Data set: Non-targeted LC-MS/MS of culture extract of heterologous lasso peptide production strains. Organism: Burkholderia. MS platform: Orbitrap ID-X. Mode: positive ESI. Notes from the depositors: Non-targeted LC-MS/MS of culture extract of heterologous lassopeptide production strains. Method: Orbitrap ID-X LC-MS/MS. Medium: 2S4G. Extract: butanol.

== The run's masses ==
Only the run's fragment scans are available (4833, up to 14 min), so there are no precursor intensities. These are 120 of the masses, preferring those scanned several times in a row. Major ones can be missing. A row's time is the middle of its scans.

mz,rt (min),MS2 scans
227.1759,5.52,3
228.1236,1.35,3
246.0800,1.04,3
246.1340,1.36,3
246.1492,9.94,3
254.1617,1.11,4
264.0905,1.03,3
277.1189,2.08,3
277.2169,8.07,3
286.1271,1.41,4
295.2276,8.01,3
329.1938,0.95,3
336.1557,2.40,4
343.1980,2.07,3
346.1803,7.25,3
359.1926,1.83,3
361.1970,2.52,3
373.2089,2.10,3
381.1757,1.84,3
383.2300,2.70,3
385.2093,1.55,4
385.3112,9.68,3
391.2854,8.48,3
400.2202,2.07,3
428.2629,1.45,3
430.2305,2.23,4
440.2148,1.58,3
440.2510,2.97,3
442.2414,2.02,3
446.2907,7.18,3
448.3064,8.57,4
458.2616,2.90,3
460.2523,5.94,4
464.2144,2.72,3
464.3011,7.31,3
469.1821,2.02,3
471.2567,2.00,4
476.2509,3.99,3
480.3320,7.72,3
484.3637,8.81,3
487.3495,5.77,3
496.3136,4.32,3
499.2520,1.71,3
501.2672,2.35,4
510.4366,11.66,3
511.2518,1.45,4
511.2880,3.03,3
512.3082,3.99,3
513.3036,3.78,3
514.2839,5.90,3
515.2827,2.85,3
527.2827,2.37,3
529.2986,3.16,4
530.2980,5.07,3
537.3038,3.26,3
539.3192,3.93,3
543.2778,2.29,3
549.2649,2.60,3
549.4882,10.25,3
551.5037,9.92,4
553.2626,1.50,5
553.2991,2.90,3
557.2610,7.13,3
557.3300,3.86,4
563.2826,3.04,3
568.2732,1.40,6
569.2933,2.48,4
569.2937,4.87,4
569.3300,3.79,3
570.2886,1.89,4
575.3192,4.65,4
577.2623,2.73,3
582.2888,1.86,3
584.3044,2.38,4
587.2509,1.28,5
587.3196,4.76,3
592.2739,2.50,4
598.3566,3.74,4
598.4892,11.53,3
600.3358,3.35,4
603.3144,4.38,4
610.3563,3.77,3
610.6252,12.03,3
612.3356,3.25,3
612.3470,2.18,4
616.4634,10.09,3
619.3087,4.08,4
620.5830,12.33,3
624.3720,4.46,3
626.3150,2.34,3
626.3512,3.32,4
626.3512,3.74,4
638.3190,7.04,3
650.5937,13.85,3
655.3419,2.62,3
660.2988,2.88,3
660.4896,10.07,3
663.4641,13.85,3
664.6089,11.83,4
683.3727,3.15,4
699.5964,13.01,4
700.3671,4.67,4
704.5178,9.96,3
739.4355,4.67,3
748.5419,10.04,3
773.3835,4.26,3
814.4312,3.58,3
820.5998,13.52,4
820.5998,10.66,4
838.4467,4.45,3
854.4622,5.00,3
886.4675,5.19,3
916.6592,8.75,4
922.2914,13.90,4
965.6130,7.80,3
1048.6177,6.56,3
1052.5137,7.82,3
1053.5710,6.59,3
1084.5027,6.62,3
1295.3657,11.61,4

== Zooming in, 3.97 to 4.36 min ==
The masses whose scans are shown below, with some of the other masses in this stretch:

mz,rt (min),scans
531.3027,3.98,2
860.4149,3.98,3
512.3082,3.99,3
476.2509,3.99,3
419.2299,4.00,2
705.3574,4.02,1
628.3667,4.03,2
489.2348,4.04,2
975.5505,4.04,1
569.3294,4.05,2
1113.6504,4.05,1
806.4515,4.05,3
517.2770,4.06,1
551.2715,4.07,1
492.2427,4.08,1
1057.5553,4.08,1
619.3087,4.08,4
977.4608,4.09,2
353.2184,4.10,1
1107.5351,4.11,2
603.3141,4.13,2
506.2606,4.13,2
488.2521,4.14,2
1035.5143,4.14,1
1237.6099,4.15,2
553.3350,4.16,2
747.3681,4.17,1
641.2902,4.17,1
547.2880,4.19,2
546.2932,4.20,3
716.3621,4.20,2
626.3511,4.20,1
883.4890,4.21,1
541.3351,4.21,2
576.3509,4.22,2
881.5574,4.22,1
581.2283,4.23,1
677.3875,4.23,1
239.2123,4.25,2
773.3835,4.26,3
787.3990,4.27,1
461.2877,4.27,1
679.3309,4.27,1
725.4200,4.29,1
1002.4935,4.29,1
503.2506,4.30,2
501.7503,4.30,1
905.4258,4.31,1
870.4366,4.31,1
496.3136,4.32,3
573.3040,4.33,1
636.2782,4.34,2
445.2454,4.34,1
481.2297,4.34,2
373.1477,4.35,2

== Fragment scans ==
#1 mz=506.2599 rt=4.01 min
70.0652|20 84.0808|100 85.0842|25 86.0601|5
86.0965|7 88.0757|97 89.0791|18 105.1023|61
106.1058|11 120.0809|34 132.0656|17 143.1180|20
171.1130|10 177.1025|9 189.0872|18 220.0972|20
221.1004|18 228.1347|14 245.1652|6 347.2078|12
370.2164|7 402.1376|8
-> Small ions: 171.1130 C8H15N2O2+, 143.1180 C7H15N2O+, 132.0656 C5H10NO3+, 120.0809 C8H10N+, 105.1023 C4H13N2O+, 88.0757 C4H10NO+, 86.0965 C5H12N+, 86.0601 C4H8NO+, 84.0808 C5H10N+, 70.0652 C4H8N+. Often a marker: 120.0809 (phenylalanine immonium), 84.0808 (lysine or pipecolate immonium), 70.0652 (proline immonium); isomers are possible.

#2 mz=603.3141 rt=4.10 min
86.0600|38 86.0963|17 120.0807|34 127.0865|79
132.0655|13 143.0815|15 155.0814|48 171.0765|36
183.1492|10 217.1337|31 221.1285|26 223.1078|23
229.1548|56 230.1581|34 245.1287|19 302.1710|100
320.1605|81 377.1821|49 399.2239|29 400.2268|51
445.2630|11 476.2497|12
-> Tentative composition C29H43N6O8+. Confidence 0.82.
Peak assignments: 476.2497: C23H34N5O6+ | 399.2239: C18H31N4O6+ | 377.1821: C18H25N4O5+ | 320.1605: C16H22N3O4+ | 302.1710: C13H24N3O5+ | 245.1287: C14H17N2O2+ | 229.1548: C11H21N2O3+ | 223.1078: C11H15N2O3+ | 221.1285: C12H17N2O2+ | 217.1337: C13H17N2O+ | 183.1492: C10H19N2O+ | 171.0765: C7H11N2O3+ | 155.0814: C7H11N2O2+ | 143.0815: C6H11N2O2+ | 132.0655: C5H10NO3+ | 127.0865: C6H11N2O+ | 120.0807: C8H10N+ | 86.0963: C5H12N+ | 86.0600: C4H8NO+

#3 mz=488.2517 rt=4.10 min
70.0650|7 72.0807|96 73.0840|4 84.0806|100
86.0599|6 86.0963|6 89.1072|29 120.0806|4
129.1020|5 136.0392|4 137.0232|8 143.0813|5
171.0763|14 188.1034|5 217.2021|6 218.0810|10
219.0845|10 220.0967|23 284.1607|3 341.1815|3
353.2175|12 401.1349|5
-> Ion C24H34N5O6+, likely [M+H]+ of C24H33N5O6; structure open. This scan alone may not settle the call. Confidence 0.92.
Candidates for C24H33N5O6 [M+H]+, with the chance of each: 8% CC(C)CC1NC(=O)CNC(=O)C2CC(O)CN2C(=O)C(Cc2ccccc2)NC(=O)CNC1=O (in silico) | 6% CCC(C)C1NC(=O)CNC(=O)C2CC(O)CN2C(=O)C(Cc2ccccc2)NC(=O)CNC1=O (in silico) | 86% none of these
Peak assignments: 353.2175: C17H29N4O4+ | 220.0967: C12H14NO3+ | 218.0810: C12H12NO3+ | 217.2021: C10H25N4O+ | 188.1034: C7H14N3O3+ | 171.0763: C7H11N2O3+ | 143.0813: C6H11N2O2+ | 137.0232: C7H5O3+ | 129.1020: C6H13N2O+ | 120.0806: C8H10N+ | 89.1072: C4H13N2+ | 86.0963: C5H12N+ | 86.0599: C4H8NO+ | 84.0806: C5H10N+ | 72.0807: C4H10N+ | 70.0650: C4H8N+

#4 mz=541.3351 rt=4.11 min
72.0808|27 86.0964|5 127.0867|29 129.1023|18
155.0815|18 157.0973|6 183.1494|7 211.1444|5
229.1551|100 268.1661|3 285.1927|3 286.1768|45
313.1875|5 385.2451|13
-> Ion C25H45N6O7+, likely [M+H]+ of C25H44N6O7; structure open. Confidence 0.99.
Peak assignments: 385.2451: C18H33N4O5+ | 313.1875: C14H25N4O4+ | 286.1768: C13H24N3O4+ | 229.1551: C11H21N2O3+ | 211.1444: C11H19N2O2+ | 183.1494: C10H19N2O+ | 157.0973: C7H13N2O2+ | 155.0815: C7H11N2O2+ | 129.1023: C6H13N2O+ | 127.0867: C6H11N2O+ | 86.0964: C5H12N+ | 72.0808: C4H10N+

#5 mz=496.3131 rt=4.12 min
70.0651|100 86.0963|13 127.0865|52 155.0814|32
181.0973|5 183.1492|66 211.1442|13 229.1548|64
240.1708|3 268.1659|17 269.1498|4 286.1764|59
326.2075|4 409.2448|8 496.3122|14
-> Ion C24H42N5O6+, likely [M+H]+ of C24H41N5O6; structure open. Confidence 0.99. Likely class: Polypeptides.
Peak assignments: 496.3122: C24H42N5O6+ (precursor) | 409.2448: C20H33N4O5+ (C4H9NO lost) | 286.1764: C13H24N3O4+ | 268.1659: C13H22N3O3+ | 229.1548: C11H21N2O3+ | 211.1442: C11H19N2O2+ | 183.1492: C10H19N2O+ | 181.0973: C9H13N2O2+ | 155.0814: C7H11N2O2+ | 127.0865: C6H11N2O+ | 86.0963: C5H12N+ | 70.0651: C4H8N+

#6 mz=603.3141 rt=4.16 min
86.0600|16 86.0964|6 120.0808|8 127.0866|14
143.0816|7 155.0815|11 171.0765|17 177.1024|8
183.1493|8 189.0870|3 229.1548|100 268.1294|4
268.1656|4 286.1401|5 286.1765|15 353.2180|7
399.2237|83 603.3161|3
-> Ion C29H43N6O8+, likely [M+H]+ of C29H42N6O8; structure open. Confidence 0.77.
Peak assignments: 603.3161: C29H43N6O8+ (precursor) | 399.2237: C18H31N4O6+ | 286.1765: C13H24N3O4+ | 286.1401: C12H20N3O5+ | 268.1294: C12H18N3O4+ | 229.1548: C11H21N2O3+ | 183.1493: C10H19N2O+ | 177.1024: C10H13N2O+ | 171.0765: C7H11N2O3+ | 155.0815: C7H11N2O2+ | 143.0816: C6H11N2O2+ | 127.0866: C6H11N2O+ | 120.0808: C8H10N+ | 86.0964: C5H12N+ | 86.0600: C4H8NO+

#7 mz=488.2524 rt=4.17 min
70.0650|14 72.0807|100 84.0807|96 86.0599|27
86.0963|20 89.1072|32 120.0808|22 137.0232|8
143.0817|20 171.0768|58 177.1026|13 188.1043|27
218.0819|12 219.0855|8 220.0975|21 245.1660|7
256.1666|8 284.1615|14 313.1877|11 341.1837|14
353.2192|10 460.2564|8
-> Ion C24H34N5O6+, likely [M+H]+ of C24H33N5O6; structure open. This scan alone may not settle the call. Confidence 0.83.
Candidates for C24H33N5O6 [M+H]+, with the chance of each: 7% CC(C)CC1NC(=O)CNC(=O)C2CC(O)CN2C(=O)C(Cc2ccccc2)NC(=O)CNC1=O (in silico) | 5% CCC(C)C1NC(=O)CNC(=O)C2CC(O)CN2C(=O)C(Cc2ccccc2)NC(=O)CNC1=O (in silico) | 88% none of these
Peak assignments: 460.2564: C23H34N5O5+ (CO lost) | 353.2192: C17H29N4O4+ | 313.1877: C14H25N4O4+ | 284.1615: C13H22N3O4+ | 256.1666: C12H22N3O3+ | 220.0975: C12H14NO3+ | 218.0819: C12H12NO3+ | 177.1026: C10H13N2O+ | 171.0768: C7H11N2O3+ | 143.0817: C6H11N2O2+ | 137.0232: C7H5O3+ | 120.0808: C8H10N+ | 89.1072: C4H13N2+ | 86.0963: C5H12N+ | 86.0599: C4H8NO+ | 84.0807: C5H10N+ | 72.0807: C4H10N+ | 70.0650: C4H8N+

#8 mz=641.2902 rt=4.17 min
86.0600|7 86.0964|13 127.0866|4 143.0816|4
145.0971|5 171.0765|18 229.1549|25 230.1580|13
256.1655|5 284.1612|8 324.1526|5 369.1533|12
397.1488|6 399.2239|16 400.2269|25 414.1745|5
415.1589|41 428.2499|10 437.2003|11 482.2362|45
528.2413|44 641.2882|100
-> Ion C29H42N6NaO9+, likely [M+Na]+ of C29H42N6O9; structure open. This scan alone may not settle the call. Confidence 0.86.
Peak assignments: 641.2882: C29H42N6NaO9+ (precursor) | 528.2413: C24H35N5NaO7+ | 399.2239: C18H31N4O6+ | 256.1655: C12H22N3O3+ | 230.1580: C7H21N5NaO2+ | 229.1549: C11H21N2O3+ | 171.0765: C7H11N2O3+ | 145.0971: C6H13N2O2+ | 143.0816: C6H11N2O2+ | 127.0866: C6H11N2O+ | 86.0964: C5H12N+ | 86.0600: C4H8NO+

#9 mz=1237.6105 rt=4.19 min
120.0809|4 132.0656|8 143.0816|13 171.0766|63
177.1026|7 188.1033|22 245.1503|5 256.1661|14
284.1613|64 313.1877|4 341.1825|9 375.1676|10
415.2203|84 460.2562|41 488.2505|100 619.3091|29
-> Comes out with scan 8, and together they fit one molecule, C29H42N6O9, as [M+Na]+ there and [2M+H]+ here. So this ion is probably C58H85N12O18+.
Peak assignments: 256.1661: C12H22N3O3+ | 188.1033: C7H14N3O3+ | 177.1026: C10H13N2O+ | 171.0766: C7H11N2O3+ | 143.0816: C6H11N2O2+ | 132.0656: C5H10NO3+

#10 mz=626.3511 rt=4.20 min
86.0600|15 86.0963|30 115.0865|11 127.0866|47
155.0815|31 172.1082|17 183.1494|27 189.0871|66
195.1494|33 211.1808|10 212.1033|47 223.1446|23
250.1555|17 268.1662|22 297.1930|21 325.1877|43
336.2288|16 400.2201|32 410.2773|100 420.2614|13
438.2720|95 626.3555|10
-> Ion C28H48N7O9+, likely [M+H]+ of C28H47N7O9; structure open. Confidence 0.83. Likely class: Polypeptides.
Peak assignments: 626.3555: C28H48N7O9+ (precursor) | 438.2720: C21H36N5O5+ | 420.2614: C21H34N5O4+ | 410.2773: C20H36N5O4+ | 400.2201: C17H30N5O6+ | 336.2288: C18H30N3O3+ | 325.1877: C15H25N4O4+ | 297.1930: C14H25N4O3+ | 268.1662: C13H22N3O3+ | 250.1555: C13H20N3O2+ | 223.1446: C12H19N2O2+ | 212.1033: C9H14N3O3+ | 211.1808: C12H23N2O+ | 195.1494: C11H19N2O+ | 189.0871: C7H13N2O4+ | 183.1494: C10H19N2O+ | 172.1082: C7H14N3O2+ | 155.0815: C7H11N2O2+ | 127.0866: C6H11N2O+ | 115.0865: C5H11N2O+ | 86.0963: C5H12N+ | 86.0600: C4H8NO+

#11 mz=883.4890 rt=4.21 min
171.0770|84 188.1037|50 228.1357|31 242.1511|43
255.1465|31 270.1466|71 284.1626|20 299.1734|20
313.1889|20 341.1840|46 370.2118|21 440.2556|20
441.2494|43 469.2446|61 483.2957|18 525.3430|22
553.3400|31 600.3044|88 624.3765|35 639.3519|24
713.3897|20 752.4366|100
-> Small ions: 171.0770 C7H11N2O3+.

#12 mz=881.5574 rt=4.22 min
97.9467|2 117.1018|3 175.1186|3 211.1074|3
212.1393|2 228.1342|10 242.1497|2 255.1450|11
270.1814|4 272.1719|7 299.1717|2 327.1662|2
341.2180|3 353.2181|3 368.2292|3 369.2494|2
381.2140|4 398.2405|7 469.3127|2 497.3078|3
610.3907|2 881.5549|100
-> Small ions: 117.1018 C5H13N2O+.

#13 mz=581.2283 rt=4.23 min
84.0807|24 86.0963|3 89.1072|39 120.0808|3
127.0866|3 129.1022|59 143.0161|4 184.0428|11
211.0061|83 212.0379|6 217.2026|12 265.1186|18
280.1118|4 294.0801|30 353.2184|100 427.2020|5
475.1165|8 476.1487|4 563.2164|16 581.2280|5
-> Losses from the precursor: H2O to 563.2164. Tentative formulas, best first: C27H30FN8O6+ 0.78; C26H37N4O9S+ 0.20. Top candidate: [M+H]+ of C27H29FN8O6. Under C27H30FN8O6+: fragments: 563.2164 C27H28FN8O5+, 280.1118 C21H14N+, 129.1022 C6H13N2O+, 89.1072 C4H13N2+, 84.0807 C5H10N+.

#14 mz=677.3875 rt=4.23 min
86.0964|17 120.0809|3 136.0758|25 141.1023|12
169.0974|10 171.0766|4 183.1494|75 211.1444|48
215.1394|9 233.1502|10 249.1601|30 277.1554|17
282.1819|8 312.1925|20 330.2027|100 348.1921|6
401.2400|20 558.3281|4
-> Tentative composition C33H53N6O9+. Confidence 0.59.
Peak assignments: 401.2400: C18H33N4O6+ | 348.1921: C18H26N3O4+ | 330.2027: C15H28N3O5+ | 312.1925: C15H26N3O4+ | 282.1819: C14H24N3O3+ | 277.1554: C15H21N2O3+ | 249.1601: C14H21N2O2+ | 215.1394: C10H19N2O3+ | 211.1444: C11H19N2O2+ | 183.1494: C10H19N2O+ | 169.0974: C8H13N2O2+ | 141.1023: C7H13N2O+ | 136.0758: C8H10NO+ | 86.0964: C5H12N+

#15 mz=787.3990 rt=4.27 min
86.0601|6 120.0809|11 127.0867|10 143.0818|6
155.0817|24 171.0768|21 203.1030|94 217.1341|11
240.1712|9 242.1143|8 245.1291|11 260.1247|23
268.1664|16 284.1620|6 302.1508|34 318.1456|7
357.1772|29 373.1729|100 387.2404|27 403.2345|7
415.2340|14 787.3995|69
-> Tentative composition C37H55N8O11+. Confidence 0.51.
Peak assignments: 787.3995: C37H55N8O11+ (precursor) | 302.1508: C16H20N3O3+ | 284.1620: C14H18N7+ | 268.1664: C13H22N3O3+ | 245.1291: C14H17N2O2+ | 240.1712: C12H22N3O2+ | 217.1341: C13H17N2O+ | 203.1030: C8H15N2O4+ | 171.0768: C7H11N2O3+ | 155.0817: C7H11N2O2+ | 143.0818: C6H11N2O2+ | 127.0867: C6H11N2O+ | 120.0809: C8H10N+ | 86.0601: C4H8NO+

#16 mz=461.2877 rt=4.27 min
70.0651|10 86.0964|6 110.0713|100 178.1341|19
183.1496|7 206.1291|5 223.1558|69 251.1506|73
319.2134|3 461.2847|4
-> Small ions: 110.0713 C5H8N3+, 86.0964 C5H12N+, 70.0651 C4H8N+. Often a marker: 110.0713 (histidine immonium); isomers are possible. Tentative formulas, best first: C23H37N6O4+ 0.26.

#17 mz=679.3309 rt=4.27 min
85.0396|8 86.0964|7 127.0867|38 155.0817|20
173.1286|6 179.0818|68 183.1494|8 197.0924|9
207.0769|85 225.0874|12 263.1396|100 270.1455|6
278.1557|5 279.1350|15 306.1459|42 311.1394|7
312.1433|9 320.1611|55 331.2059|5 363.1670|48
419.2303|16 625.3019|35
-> Small ions: 173.1286 C8H17N2O2+, 155.0817 C7H11N2O2+, 127.0867 C6H11N2O+, 86.0964 C5H12N+, 85.0396 C3H5N2O+.

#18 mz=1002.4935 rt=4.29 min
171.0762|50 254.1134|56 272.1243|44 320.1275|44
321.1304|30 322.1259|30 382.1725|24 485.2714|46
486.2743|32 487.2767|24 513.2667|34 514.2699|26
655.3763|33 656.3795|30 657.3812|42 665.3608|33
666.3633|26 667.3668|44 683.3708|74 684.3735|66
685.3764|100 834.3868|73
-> Small ions: 171.0762 C7H11N2O3+.

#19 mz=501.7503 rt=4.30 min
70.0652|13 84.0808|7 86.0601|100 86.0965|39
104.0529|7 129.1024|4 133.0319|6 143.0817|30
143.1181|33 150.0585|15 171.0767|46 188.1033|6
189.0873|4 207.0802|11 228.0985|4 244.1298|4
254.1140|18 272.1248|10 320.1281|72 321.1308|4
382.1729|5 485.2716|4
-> Small ions: 171.0767 C7H11N2O3+, 143.1181 C7H15N2O+, 143.0817 C6H11N2O2+, 86.0965 C5H12N+, 86.0601 C4H8NO+, 84.0808 C5H10N+, 70.0652 C4H8N+. Often a marker: 86.0965 (leucine or isoleucine immonium); isomers are possible.

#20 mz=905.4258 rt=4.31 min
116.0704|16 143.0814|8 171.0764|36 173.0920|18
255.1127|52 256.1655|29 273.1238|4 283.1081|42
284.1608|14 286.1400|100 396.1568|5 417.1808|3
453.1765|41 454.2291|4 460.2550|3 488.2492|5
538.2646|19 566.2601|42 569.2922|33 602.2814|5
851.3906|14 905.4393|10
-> Losses from the precursor: 3 H2O to 851.3906. Small ions: 173.0920 C7H13N2O3+, 171.0764 C7H11N2O3+, 143.0814 C6H11N2O2+, 116.0704 C5H10NO2+.

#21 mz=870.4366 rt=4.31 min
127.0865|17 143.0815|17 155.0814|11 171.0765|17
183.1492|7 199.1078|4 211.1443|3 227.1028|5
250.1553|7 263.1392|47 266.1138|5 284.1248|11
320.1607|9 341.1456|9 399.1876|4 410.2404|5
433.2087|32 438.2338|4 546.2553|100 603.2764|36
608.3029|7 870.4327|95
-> Small ions: 171.0765 C7H11N2O3+, 155.0814 C7H11N2O2+, 143.0815 C6H11N2O2+, 127.0865 C6H11N2O+.

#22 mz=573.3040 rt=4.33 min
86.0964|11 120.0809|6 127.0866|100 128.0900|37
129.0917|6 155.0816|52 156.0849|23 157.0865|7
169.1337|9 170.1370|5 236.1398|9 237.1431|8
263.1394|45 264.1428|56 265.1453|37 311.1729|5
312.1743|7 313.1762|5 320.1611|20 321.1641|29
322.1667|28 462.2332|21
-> Ion C28H41N6O7+, likely [M+H]+ of C28H40N6O7; structure open. Confidence 0.84. Likely class: Polypeptides.
Candidates for C28H40N6O7 [M+H]+, with the chance of each: 15% CC(C)C(NC(=O)C1CCCN1C(=O)CN)C(=O)NCC(=O)N1CCCC1C(=O)NC(Cc1ccccc1)C(=O)O (in silico) | 85% none of these
Peak assignments: 462.2332: C22H32N5O6+ | 322.1667: C18H20N5O+ | 320.1611: C16H22N3O4+ | 312.1743: C23H22N+ | 265.1453: C16H17N4+ | 263.1394: C14H19N2O3+ | 236.1398: C12H18N3O2+ | 169.1337: C9H17N2O+ | 155.0816: C7H11N2O2+ | 127.0866: C6H11N2O+ | 120.0809: C8H10N+ | 86.0964: C5H12N+

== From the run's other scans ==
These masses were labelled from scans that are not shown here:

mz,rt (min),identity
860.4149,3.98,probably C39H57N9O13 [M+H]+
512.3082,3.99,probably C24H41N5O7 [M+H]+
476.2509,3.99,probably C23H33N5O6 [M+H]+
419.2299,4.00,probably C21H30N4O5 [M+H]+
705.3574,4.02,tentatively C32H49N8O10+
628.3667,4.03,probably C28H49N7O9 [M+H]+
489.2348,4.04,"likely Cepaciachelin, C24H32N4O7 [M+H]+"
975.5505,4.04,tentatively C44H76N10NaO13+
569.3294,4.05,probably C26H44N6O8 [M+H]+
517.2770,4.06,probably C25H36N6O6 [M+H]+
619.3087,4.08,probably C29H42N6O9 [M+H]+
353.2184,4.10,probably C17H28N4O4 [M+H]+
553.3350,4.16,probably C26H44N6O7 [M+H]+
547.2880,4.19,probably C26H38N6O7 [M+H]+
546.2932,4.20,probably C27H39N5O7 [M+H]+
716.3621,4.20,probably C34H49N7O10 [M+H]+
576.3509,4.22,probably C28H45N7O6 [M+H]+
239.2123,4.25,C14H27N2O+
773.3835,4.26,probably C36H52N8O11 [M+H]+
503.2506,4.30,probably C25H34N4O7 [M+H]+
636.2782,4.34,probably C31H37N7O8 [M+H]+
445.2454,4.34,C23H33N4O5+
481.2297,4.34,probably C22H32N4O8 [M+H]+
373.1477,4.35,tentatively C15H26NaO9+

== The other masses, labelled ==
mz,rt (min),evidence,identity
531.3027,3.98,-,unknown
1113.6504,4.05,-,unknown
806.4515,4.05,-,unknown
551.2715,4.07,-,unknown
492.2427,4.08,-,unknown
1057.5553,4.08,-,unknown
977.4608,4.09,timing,probably [2M+H]+ of the molecule that gives 489.2348 (likely Cepaciachelin)
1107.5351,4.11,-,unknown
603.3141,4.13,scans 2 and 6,probably C29H42N6O8 [M+H]+
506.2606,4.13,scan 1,unknown
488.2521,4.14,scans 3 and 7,probably C24H33N5O6 [M+H]+
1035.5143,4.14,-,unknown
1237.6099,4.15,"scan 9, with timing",probably [2M+H]+ of the molecule that gives 641.2902 (C29H42N6O9)
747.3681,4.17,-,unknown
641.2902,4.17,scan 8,probably C29H42N6O9 [M+Na]+
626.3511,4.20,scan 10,probably C28H47N7O9 [M+H]+
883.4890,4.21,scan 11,unknown
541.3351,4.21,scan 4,probably C25H44N6O7 [M+H]+
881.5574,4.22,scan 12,unknown
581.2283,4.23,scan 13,unknown
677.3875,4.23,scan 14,tentatively C33H53N6O9+
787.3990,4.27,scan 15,tentatively C37H55N8O11+
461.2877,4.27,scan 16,unknown
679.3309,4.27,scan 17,unknown
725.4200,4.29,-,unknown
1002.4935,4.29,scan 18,unknown
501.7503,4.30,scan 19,unknown
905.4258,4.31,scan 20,unknown
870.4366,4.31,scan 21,unknown
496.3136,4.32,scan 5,probably C24H41N5O6 [M+H]+
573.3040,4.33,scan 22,probably C28H40N6O7 [M+H]+

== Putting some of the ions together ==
- At 4.04 min, 2 masses probably come from one molecule, likely Cepaciachelin (C24H32N4O7): 489.2348 [M+H]+ and 977.4608 [2M+H]+.
- At 4.17 min, 2 masses probably come from one molecule, C29H42N6O9: 641.2902 [M+Na]+ and 1237.6099 [2M+H]+.